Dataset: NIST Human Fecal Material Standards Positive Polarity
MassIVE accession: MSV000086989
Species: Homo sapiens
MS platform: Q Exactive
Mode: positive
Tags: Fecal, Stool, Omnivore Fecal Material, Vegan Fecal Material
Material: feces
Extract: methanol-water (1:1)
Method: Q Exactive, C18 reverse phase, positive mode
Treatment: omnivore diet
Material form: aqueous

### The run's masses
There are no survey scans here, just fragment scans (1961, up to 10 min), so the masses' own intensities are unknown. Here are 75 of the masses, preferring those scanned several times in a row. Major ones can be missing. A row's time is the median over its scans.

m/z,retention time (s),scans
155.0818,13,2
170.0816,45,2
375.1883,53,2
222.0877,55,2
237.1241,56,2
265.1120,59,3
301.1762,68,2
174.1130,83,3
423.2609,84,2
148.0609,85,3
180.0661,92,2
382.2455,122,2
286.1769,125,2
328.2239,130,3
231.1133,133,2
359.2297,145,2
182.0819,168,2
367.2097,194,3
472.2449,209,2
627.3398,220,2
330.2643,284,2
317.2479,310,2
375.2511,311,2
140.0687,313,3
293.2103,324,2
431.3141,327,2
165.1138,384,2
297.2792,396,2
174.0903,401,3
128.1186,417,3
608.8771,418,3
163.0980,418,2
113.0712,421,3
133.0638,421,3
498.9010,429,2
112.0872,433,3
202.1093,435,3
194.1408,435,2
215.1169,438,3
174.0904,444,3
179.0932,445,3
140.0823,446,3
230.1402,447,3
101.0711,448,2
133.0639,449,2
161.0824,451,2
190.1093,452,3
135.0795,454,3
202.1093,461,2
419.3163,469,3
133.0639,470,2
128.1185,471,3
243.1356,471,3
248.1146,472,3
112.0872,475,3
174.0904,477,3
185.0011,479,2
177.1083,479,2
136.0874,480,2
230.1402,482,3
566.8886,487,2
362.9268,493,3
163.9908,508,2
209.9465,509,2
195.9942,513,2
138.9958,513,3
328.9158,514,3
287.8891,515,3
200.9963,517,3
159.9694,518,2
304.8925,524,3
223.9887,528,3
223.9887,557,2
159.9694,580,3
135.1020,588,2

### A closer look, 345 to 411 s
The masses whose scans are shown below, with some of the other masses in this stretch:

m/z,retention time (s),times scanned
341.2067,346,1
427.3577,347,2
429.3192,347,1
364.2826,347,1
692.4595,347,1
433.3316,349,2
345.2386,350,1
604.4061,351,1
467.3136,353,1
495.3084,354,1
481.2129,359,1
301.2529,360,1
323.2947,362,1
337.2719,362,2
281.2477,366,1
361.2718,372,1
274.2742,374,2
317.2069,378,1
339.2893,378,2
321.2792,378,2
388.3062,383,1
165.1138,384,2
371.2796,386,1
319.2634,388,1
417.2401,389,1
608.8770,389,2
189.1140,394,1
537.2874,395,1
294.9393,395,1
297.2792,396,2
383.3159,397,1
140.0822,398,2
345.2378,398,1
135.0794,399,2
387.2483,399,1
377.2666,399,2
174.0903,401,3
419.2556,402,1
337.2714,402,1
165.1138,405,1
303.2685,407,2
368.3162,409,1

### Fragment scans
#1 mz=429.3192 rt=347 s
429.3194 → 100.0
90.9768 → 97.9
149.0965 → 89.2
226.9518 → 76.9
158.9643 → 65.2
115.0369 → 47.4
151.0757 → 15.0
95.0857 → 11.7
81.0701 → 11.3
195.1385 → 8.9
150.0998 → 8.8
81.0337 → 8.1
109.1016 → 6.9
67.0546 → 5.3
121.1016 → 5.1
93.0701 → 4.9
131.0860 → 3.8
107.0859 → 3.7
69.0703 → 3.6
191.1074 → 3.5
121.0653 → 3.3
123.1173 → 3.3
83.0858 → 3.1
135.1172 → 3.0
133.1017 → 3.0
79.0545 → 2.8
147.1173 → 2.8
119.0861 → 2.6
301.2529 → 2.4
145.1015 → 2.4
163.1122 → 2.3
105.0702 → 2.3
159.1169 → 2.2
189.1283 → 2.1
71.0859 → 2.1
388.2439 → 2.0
Low-mass fragments fit 149.0965 C10H13O+, 121.1016 C9H13+, 109.1016 C8H13+, 95.0857 C7H11+, 93.0701 C7H9+, 81.0701 C6H9+, 81.0337 C5H5O+, 67.0546 C5H7+. No confident formula. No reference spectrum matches.

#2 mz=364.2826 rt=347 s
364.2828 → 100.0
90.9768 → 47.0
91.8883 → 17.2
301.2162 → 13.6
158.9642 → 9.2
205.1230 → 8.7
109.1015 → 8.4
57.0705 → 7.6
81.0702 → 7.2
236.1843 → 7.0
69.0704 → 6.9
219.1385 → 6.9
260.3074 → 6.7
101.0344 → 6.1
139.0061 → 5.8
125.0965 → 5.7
The ion is C20H39NNaO3+. This ion alone may not settle the call.

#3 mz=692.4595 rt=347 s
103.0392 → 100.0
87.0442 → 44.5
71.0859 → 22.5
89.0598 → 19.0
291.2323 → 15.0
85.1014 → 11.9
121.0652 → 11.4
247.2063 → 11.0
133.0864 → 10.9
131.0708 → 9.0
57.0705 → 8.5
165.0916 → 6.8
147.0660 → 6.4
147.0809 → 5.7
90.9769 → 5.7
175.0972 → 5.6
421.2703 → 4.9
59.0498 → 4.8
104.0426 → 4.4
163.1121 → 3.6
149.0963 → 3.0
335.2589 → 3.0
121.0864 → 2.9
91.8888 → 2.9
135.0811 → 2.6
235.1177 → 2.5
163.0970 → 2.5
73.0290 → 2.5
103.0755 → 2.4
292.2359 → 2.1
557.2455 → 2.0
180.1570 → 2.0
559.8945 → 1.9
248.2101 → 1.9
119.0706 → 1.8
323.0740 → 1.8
Tentatively CCCCCCCCCc1ccc(OCCOCCOCCOCCOCCOCCOCCOCCOCCOCC(=O)O)cc1 or a related isomer (C35H62O12, [M+NH4]+). (p = 0.53).
Peaks:
- 291.2323 = C19H31O2+
- 247.2063 = C17H27O+
- 175.0972 = C8H15O4+
- 165.0916 = C10H13O2+
- 147.0809 = C10H11O+
- 147.0660 = C6H11O4+
- 133.0864 = C6H13O3+
- 131.0708 = C6H11O3+
- 121.0652 = C8H9O+
- 103.0392 = C4H7O3+
- 89.0598 = C4H9O2+
- 87.0442 = C4H7O2+
- 85.1014 = C6H13+
- 71.0859 = C5H11+
- 59.0498 = C3H7O+
- 57.0705 = C4H9+
Ranked candidates for C35H62O12 [M+NH4]+:
- CCCCCCCCCc1ccc(OCCOCCOCCOCCOCCOCCOCCOCCOCCOCC(=O)O)cc1 (0.42)
- CCC(C)CCC(CC)c1ccc(OCCOCCOCCOCCOCCOCCOCCOCCOCCOCC(=O)O)cc1 (0.06)
- other (0.52)

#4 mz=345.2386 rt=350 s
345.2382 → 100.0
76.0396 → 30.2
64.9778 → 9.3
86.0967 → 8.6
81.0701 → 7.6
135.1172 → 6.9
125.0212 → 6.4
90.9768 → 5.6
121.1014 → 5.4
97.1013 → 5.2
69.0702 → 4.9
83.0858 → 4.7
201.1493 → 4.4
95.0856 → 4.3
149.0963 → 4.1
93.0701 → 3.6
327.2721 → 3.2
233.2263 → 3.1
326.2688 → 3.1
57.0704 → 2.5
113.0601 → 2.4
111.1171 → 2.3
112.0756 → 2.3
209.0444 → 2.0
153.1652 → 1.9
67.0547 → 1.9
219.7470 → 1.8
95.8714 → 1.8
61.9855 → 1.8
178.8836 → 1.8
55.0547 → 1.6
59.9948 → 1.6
Low-mass fragments fit 149.0963 C10H13O+, 135.1172 C10H15+, 121.1014 C9H13+, 113.0601 C6H9O2+, 111.1171 C8H15+, 97.1013 C7H13+, 95.0856 C7H11+, 93.0701 C7H9+, 86.0967 C5H12N+, 83.0858 C6H11+, 81.0701 C6H9+, 76.0396 C2H6NO2+, 69.0702 C5H9+, 67.0547 C5H7+, 57.0704 C4H9+, 55.0547 C4H7+. No confident formula. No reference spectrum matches.

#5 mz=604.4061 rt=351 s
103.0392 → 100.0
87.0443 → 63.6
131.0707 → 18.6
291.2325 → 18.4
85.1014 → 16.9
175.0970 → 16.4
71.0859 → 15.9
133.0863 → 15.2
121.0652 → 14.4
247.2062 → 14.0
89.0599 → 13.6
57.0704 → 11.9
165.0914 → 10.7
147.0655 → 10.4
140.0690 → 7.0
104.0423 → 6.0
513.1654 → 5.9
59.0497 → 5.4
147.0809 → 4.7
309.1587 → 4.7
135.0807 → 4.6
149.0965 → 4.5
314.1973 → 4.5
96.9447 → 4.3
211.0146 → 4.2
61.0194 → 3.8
Tentatively CCCCCCCCCc1ccc(OCCOCCOCCOCCOCCOCCOCCOCC(=O)O)cc1 or a related isomer (C31H54O10, [M+NH4]+). (p = 0.52). Likely class: Phenol ethers.
Peaks:
- 314.1973 = C16H28NO5+
- 291.2325 = C19H31O2+
- 247.2062 = C17H27O+
- 175.0970 = C8H15O4+
- 165.0914 = C10H13O2+
- 149.0965 = C10H13O+
- 147.0809 = C10H11O+
- 147.0655 = C6H11O4+
- 135.0807 = C9H11O+
- 133.0863 = C6H13O3+
- 131.0707 = C6H11O3+
- 121.0652 = C8H9O+
- 103.0392 = C4H7O3+
- 89.0599 = C4H9O2+
- 87.0443 = C4H7O2+
- 85.1014 = C6H13+
- 71.0859 = C5H11+
- 59.0497 = C3H7O+
- 57.0704 = C4H9+
Ranked candidates for C31H54O10 [M+NH4]+:
- CCCCCCCCCc1ccc(OCCOCCOCCOCCOCCOCCOCCOCC(=O)O)cc1 (0.39)
- CCC(C)CCC(CC)c1ccc(OCCOCCOCCOCCOCCOCCOCCOCC(=O)O)cc1 (0.05)
- CCCCCCC(C)(C)c1ccc(OCCOCCOCCOCCOCCOCCOCCOCC(=O)O)cc1 (in silico) (0.03)
- other (0.53)

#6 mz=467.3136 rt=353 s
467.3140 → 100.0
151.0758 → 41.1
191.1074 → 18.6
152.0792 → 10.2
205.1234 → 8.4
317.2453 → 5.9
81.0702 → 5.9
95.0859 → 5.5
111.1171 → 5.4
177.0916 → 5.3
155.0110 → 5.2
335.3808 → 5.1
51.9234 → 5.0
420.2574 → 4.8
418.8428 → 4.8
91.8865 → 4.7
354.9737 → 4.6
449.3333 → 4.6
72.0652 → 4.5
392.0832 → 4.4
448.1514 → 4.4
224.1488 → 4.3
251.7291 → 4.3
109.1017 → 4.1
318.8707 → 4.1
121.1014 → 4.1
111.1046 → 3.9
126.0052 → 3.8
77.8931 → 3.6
C28H44NaO4+; most likely C28H44O4 as [M+Na]+. No structure assigned. This scan alone may not settle the call. (p = 0.70).
Peaks:
- 467.3140 = precursor
- 317.2453 = C19H34NaO2+ loss of C9H10O2
- 205.1234 = C13H17O2+
- 191.1074 = C12H15O2+
- 177.0916 = C11H13O2+
- 151.0758 = C9H11O2+
- 121.1014 = C9H13+
- 111.1171 = C8H15+
- 109.1017 = C8H13+
- 95.0859 = C7H11+
- 81.0702 = C6H9+

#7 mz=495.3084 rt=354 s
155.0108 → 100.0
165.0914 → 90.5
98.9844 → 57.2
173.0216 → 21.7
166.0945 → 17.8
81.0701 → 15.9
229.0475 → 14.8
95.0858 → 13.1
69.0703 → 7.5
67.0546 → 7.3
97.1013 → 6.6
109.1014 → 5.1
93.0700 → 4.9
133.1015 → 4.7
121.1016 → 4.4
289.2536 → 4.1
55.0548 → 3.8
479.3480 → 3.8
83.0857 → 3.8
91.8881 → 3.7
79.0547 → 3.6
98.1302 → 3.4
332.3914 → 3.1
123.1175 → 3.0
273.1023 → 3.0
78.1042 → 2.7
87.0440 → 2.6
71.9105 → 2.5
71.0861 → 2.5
C24H48O8P+; most likely C24H47O8P as [M+H]+. No structure assigned. (p = 0.96). Likely class: Glycerophospholipids.
Peaks:
- 229.0475 = C6H14O7P+
- 173.0216 = C3H10O6P+
- 165.0914 = C10H13O2+
- 155.0108 = C3H8O5P+
- 133.1015 = C10H13+
- 121.1016 = C9H13+
- 109.1014 = C8H13+
- 98.9844 = H4O4P+
- 97.1013 = C7H13+
- 95.0858 = C7H11+
- 93.0700 = C7H9+
- 81.0701 = C6H9+
- 69.0703 = C5H9+
- 67.0546 = C5H7+

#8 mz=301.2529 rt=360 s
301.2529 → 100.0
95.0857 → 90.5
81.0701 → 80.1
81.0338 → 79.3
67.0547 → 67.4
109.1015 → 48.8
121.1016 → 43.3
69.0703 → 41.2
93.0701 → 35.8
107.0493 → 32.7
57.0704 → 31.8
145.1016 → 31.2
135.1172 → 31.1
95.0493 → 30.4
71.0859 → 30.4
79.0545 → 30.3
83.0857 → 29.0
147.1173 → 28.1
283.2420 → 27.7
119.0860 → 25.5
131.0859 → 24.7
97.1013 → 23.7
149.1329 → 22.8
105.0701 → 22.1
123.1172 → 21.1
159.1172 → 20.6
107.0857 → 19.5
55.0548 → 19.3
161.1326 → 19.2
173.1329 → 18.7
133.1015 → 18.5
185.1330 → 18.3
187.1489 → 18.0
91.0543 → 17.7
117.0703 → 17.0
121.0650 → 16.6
The ion is C21H33O+. (p = 0.96).
Peaks:
- 301.2529 = precursor
- 283.2420 = C21H31+ loss of H2O
- 187.1489 = C14H19+ loss of C7H14O
- 185.1330 = C14H17+ loss of C7H16O
- 173.1329 = C13H17+ loss of C8H16O
- 161.1326 = C12H17+ loss of C9H16O
- 159.1172 = C12H15+ loss of C9H18O
- 149.1329 = C11H17+ loss of C10H16O
- 147.1173 = C11H15+ loss of C10H18O
- 145.1016 = C11H13+ loss of C10H20O
- 135.1172 = C10H15+ loss of C11H18O
- 133.1015 = C10H13+ loss of C11H20O
- 131.0859 = C10H11+ loss of C11H22O
- 123.1172 = C9H15+ loss of C12H18O
- 121.1016 = C9H13+ loss of C12H20O
- 121.0650 = C8H9O+ loss of C13H24
- 119.0860 = C9H11+ loss of C12H22O
- 117.0703 = C9H9+ loss of C12H24O
- 109.1015 = C8H13+ loss of C13H20O
- 107.0857 = C8H11+ loss of C13H22O
- 107.0493 = C7H7O+ loss of C14H26
- 105.0701 = C8H9+ loss of C13H24O
- 97.1013 = C7H13+
- 95.0857 = C7H11+
- 95.0493 = C6H7O+
- 93.0701 = C7H9+
- 91.0543 = C7H7+
- 83.0857 = C6H11+
- 81.0701 = C6H9+
- 81.0338 = C5H5O+
- 79.0545 = C6H7+
- 71.0859 = C5H11+
- 69.0703 = C5H9+
- 67.0547 = C5H7+
- 57.0704 = C4H9+
- 55.0548 = C4H7+

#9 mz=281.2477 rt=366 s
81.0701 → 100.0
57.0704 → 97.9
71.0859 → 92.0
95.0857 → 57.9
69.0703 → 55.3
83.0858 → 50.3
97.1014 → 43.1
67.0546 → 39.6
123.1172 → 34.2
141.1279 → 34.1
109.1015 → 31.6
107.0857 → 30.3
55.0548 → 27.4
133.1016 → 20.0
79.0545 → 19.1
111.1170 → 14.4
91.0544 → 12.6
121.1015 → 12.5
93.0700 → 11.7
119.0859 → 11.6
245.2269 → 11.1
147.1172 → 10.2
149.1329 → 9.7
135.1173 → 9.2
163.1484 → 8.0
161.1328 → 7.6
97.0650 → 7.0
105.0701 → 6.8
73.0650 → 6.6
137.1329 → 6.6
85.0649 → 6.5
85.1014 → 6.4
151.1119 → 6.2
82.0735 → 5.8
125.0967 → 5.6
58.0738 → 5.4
The ion is C18H33O2+. (p = 1.00). Likely class: Fatty Acyls.
Peaks:
- 245.2269 = C18H29+ loss of 2 H2O
- 163.1484 = C12H19+ loss of C6H14O2
- 151.1119 = C10H15O+ loss of C8H18O
- 149.1329 = C11H17+ loss of C7H16O2
- 147.1172 = C11H15+
- 141.1279 = C9H17O+ loss of C9H16O
- 137.1329 = C10H17+ loss of C8H16O2
- 135.1173 = C10H15+ loss of C8H18O2
- 133.1016 = C10H13+
- 125.0967 = C8H13O+ loss of C10H20O
- 123.1172 = C9H15+ loss of C9H18O2
- 121.1015 = C9H13+ loss of C9H20O2
- 119.0859 = C9H11+
- 111.1170 = C8H15+ loss of C10H18O2
- 109.1015 = C8H13+ loss of C10H20O2
- 107.0857 = C8H11+ loss of C10H22O2
- 105.0701 = C8H9+
- 97.1014 = C7H13+ loss of C11H20O2
- 97.0650 = C6H9O+ loss of C12H24O
- 95.0857 = C7H11+ loss of C11H22O2
- 93.0700 = C7H9+ loss of C11H24O2
- 91.0544 = C7H7+
- 85.1014 = C6H13+ loss of C12H20O2
- 85.0649 = C5H9O+ loss of C13H24O
- 83.0858 = C6H11+ loss of C12H22O2
- 81.0701 = C6H9+
- 79.0545 = C6H7+
- 73.0650 = C4H9O+
- 71.0859 = C5H11+
- 69.0703 = C5H9+
- 67.0546 = C5H7+
- 57.0704 = C4H9+
- 55.0548 = C4H7+

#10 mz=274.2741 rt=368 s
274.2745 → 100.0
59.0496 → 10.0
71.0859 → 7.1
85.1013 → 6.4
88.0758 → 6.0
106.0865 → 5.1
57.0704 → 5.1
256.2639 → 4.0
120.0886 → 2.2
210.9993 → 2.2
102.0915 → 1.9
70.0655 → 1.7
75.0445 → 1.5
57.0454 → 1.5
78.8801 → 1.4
The ion is C16H36NO2+. (p = 1.00).
Peaks:
- 274.2745 = precursor
- 256.2639 = C16H34NO+ loss of H2O
- 106.0865 = C4H12NO2+ loss of C12H24
- 102.0915 = C5H12NO+ loss of C11H24O
- 88.0758 = C4H10NO+ loss of C12H26O
- 85.1013 = C6H13+ loss of C10H23NO2
- 75.0445 = C3H7O2+ loss of C13H29N
- 71.0859 = C5H11+
- 70.0655 = C4H8N+
- 59.0496 = C3H7O+
- 57.0704 = C4H9+

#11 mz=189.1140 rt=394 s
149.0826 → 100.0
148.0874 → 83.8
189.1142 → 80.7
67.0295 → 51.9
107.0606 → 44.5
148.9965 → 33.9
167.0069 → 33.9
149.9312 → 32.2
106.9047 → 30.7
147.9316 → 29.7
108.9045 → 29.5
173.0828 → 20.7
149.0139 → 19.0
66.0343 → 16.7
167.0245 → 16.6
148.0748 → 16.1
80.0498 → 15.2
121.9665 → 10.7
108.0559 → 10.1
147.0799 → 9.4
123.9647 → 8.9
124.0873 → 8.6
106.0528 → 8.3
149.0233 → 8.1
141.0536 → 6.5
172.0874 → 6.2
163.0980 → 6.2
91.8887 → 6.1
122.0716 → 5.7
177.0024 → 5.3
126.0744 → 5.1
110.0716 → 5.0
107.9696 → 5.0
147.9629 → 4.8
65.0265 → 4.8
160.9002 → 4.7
Ion formula probably C10H13N4+. (p = 0.69).
Peaks:
- 189.1142 = precursor
- 173.0828 = C9H9N4+ loss of CH4
- 172.0874 = C10H10N3+ loss of NH3
- 163.0980 = C8H11N4+ loss of C2H2
- 149.0826 = C7H9N4+ loss of C3H4
- 148.0874 = C8H10N3+ loss of C2H3N
- 148.0748 = C7H8N4+•
- 124.0873 = C6H10N3+ loss of C4H3N
- 122.0716 = C6H8N3+ loss of C4H5N
- 110.0716 = C5H8N3+ loss of C5H5N
- 108.0559 = C5H6N3+ loss of C5H7N
- 107.0606 = C6H7N2+ loss of C4H6N2
- 80.0498 = C5H6N+ loss of C5H7N3
- 67.0295 = C3H3N2+ loss of C7H10N2
- 66.0343 = C4H4N+ loss of C6H9N3

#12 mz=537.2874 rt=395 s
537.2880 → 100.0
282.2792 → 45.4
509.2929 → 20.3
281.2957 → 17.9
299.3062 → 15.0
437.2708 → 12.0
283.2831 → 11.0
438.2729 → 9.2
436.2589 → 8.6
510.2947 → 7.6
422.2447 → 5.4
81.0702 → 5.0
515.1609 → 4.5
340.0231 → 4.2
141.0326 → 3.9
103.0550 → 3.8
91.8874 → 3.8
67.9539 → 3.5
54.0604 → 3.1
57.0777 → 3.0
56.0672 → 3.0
Neutral losses: CO to 509.2929. Low-mass fragments fit 103.0550 C8H7+, 81.0702 C6H9+. No confident formula. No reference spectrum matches.

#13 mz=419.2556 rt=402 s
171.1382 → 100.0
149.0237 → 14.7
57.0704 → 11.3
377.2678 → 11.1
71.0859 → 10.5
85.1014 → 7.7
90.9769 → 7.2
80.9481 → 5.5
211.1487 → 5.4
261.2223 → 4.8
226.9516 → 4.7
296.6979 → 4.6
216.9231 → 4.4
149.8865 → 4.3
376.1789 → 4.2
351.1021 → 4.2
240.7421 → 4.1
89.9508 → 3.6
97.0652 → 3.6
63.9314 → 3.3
C23H40KO4+; most likely C23H40O4 as [M+K]+. No structure assigned. This ion alone may not settle the call. (p = 0.72).
Peaks:
- 261.2223 = C18H29O+ loss of C5H11KO3
- 211.1487 = C16H19+
- 171.1382 = C10H19O2+
- 85.1014 = C6H13+
- 71.0859 = C5H11+
- 57.0704 = C4H9+

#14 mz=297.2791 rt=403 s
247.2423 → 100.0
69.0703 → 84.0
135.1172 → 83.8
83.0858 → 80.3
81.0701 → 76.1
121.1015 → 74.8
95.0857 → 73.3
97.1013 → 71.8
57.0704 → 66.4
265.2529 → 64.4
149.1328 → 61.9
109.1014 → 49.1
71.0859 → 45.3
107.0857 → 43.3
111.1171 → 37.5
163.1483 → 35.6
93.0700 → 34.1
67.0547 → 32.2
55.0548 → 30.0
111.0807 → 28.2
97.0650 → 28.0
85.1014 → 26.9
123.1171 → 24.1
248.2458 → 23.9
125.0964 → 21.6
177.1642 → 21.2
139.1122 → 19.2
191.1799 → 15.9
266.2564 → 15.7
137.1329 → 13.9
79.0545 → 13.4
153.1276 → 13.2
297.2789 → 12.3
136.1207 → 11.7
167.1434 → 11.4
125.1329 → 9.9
A weak lead: FA 18:1 methyl ester, C19H36O2, [M+H]+. (p = 0.65).
Peaks:
- 297.2789 = precursor
- 265.2529 = C18H33O+ loss of CH4O
- 247.2423 = C18H31+
- 167.1434 = C11H19O+ loss of C8H18O
- 163.1483 = C12H19+
- 153.1276 = C10H17O+ loss of C9H20O
- 149.1328 = C11H17+
- 139.1122 = C9H15O+ loss of C10H22O
- 137.1329 = C10H17+ loss of C9H20O2
- 135.1172 = C10H15+
- 125.1329 = C9H17+ loss of C10H20O2
- 125.0964 = C8H13O+ loss of C11H24O
- 123.1171 = C9H15+ loss of C10H22O2
- 121.1015 = C9H13+
- 111.1171 = C8H15+ loss of C11H22O2
- 111.0807 = C7H11O+ loss of C12H26O
- 109.1014 = C8H13+ loss of C11H24O2
- 107.0857 = C8H11+
- 97.1013 = C7H13+
- 97.0650 = C6H9O+
- 95.0857 = C7H11+
- 93.0700 = C7H9+
- 85.1014 = C6H13+
- 83.0858 = C6H11+
- 81.0701 = C6H9+
- 79.0545 = C6H7+
- 71.0859 = C5H11+
- 69.0703 = C5H9+
- 67.0547 = C5H7+
- 57.0704 = C4H9+
- 55.0548 = C4H7+

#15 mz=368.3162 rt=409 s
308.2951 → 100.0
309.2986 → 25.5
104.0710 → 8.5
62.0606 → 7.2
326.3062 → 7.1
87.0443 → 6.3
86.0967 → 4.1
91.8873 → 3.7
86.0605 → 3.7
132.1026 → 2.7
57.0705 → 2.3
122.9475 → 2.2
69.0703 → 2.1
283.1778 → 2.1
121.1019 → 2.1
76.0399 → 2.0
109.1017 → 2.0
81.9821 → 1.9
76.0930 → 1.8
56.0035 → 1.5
Tentatively 2-[[(Z)-octadec-9-enoyl]amino]ethyl acetate, CCCCCCCCC=CCCCCCCCC(=O)NCCOC(C)=O or a related isomer (C22H41NO3, [M+H]+). (p = 0.61). Likely class: Fatty Acyls.
Peaks:
- 326.3062 = C20H40NO2+ loss of C2H2O
- 308.2951 = C20H38NO+ loss of C2H4O2
- 104.0710 = C4H10NO2+
- 87.0443 = C4H7O2+
- 86.0967 = C5H12N+
- 62.0606 = C2H8NO+

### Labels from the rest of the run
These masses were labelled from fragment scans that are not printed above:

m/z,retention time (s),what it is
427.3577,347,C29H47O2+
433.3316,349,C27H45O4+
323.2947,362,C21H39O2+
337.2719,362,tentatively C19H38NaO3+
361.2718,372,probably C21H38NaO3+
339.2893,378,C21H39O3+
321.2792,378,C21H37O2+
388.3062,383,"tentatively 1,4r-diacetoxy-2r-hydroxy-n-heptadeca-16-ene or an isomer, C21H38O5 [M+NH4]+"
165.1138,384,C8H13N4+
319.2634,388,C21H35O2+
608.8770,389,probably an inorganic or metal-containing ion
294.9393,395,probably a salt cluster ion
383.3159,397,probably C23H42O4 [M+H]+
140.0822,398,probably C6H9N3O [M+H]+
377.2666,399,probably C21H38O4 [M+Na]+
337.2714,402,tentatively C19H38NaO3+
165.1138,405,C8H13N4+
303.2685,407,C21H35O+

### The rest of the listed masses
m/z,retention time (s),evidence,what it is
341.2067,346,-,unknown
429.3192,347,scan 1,unknown
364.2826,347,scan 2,probably C20H39NNaO3+
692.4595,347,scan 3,"tentatively CCCCCCCCCc1ccc(OCCOCCOCCOCCOCCOCCOCCOCCOCCOCC(=O)O)cc1 or an isomer, C35H62O12 [M+NH4]+, usually a lab contaminant"
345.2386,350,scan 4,unknown
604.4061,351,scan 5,"tentatively CCCCCCCCCc1ccc(OCCOCCOCCOCCOCCOCCOCCOCC(=O)O)cc1 or an isomer, C31H54O10 [M+NH4]+, usually a lab contaminant"
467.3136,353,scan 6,probably C28H44O4 [M+Na]+
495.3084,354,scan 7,probably C24H47O8P [M+H]+
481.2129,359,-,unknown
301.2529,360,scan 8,C21H33O+
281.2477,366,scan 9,C18H33O2+
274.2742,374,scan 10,C16H36NO2+
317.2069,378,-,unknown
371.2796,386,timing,"probably [M+H]+ of the molecule that gives 388.3062 (tentatively 1,4r-diacetoxy-2r-hydroxy-n-heptadeca-16-ene or an isomer)"
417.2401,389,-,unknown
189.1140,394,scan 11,tentatively C10H13N4+
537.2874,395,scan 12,unknown
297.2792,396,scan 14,"tentatively FA 18:1 methyl ester, C19H36O2 [M+H]+"
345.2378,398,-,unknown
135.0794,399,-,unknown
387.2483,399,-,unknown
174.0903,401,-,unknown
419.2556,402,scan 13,probably C23H40O4 [M+K]+
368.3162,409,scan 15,"tentatively 2-[[(Z)-octadec-9-enoyl]amino]ethyl acetate or an isomer, C22H41NO3 [M+H]+, usually a lab contaminant"

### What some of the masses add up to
- At 383 s, 2 masses probably come from one molecule, tentatively 1,4r-diacetoxy-2r-hydroxy-n-heptadeca-16-ene or an isomer (C21H38O5): 388.3062 [M+NH4]+ and 371.2796 [M+H]+.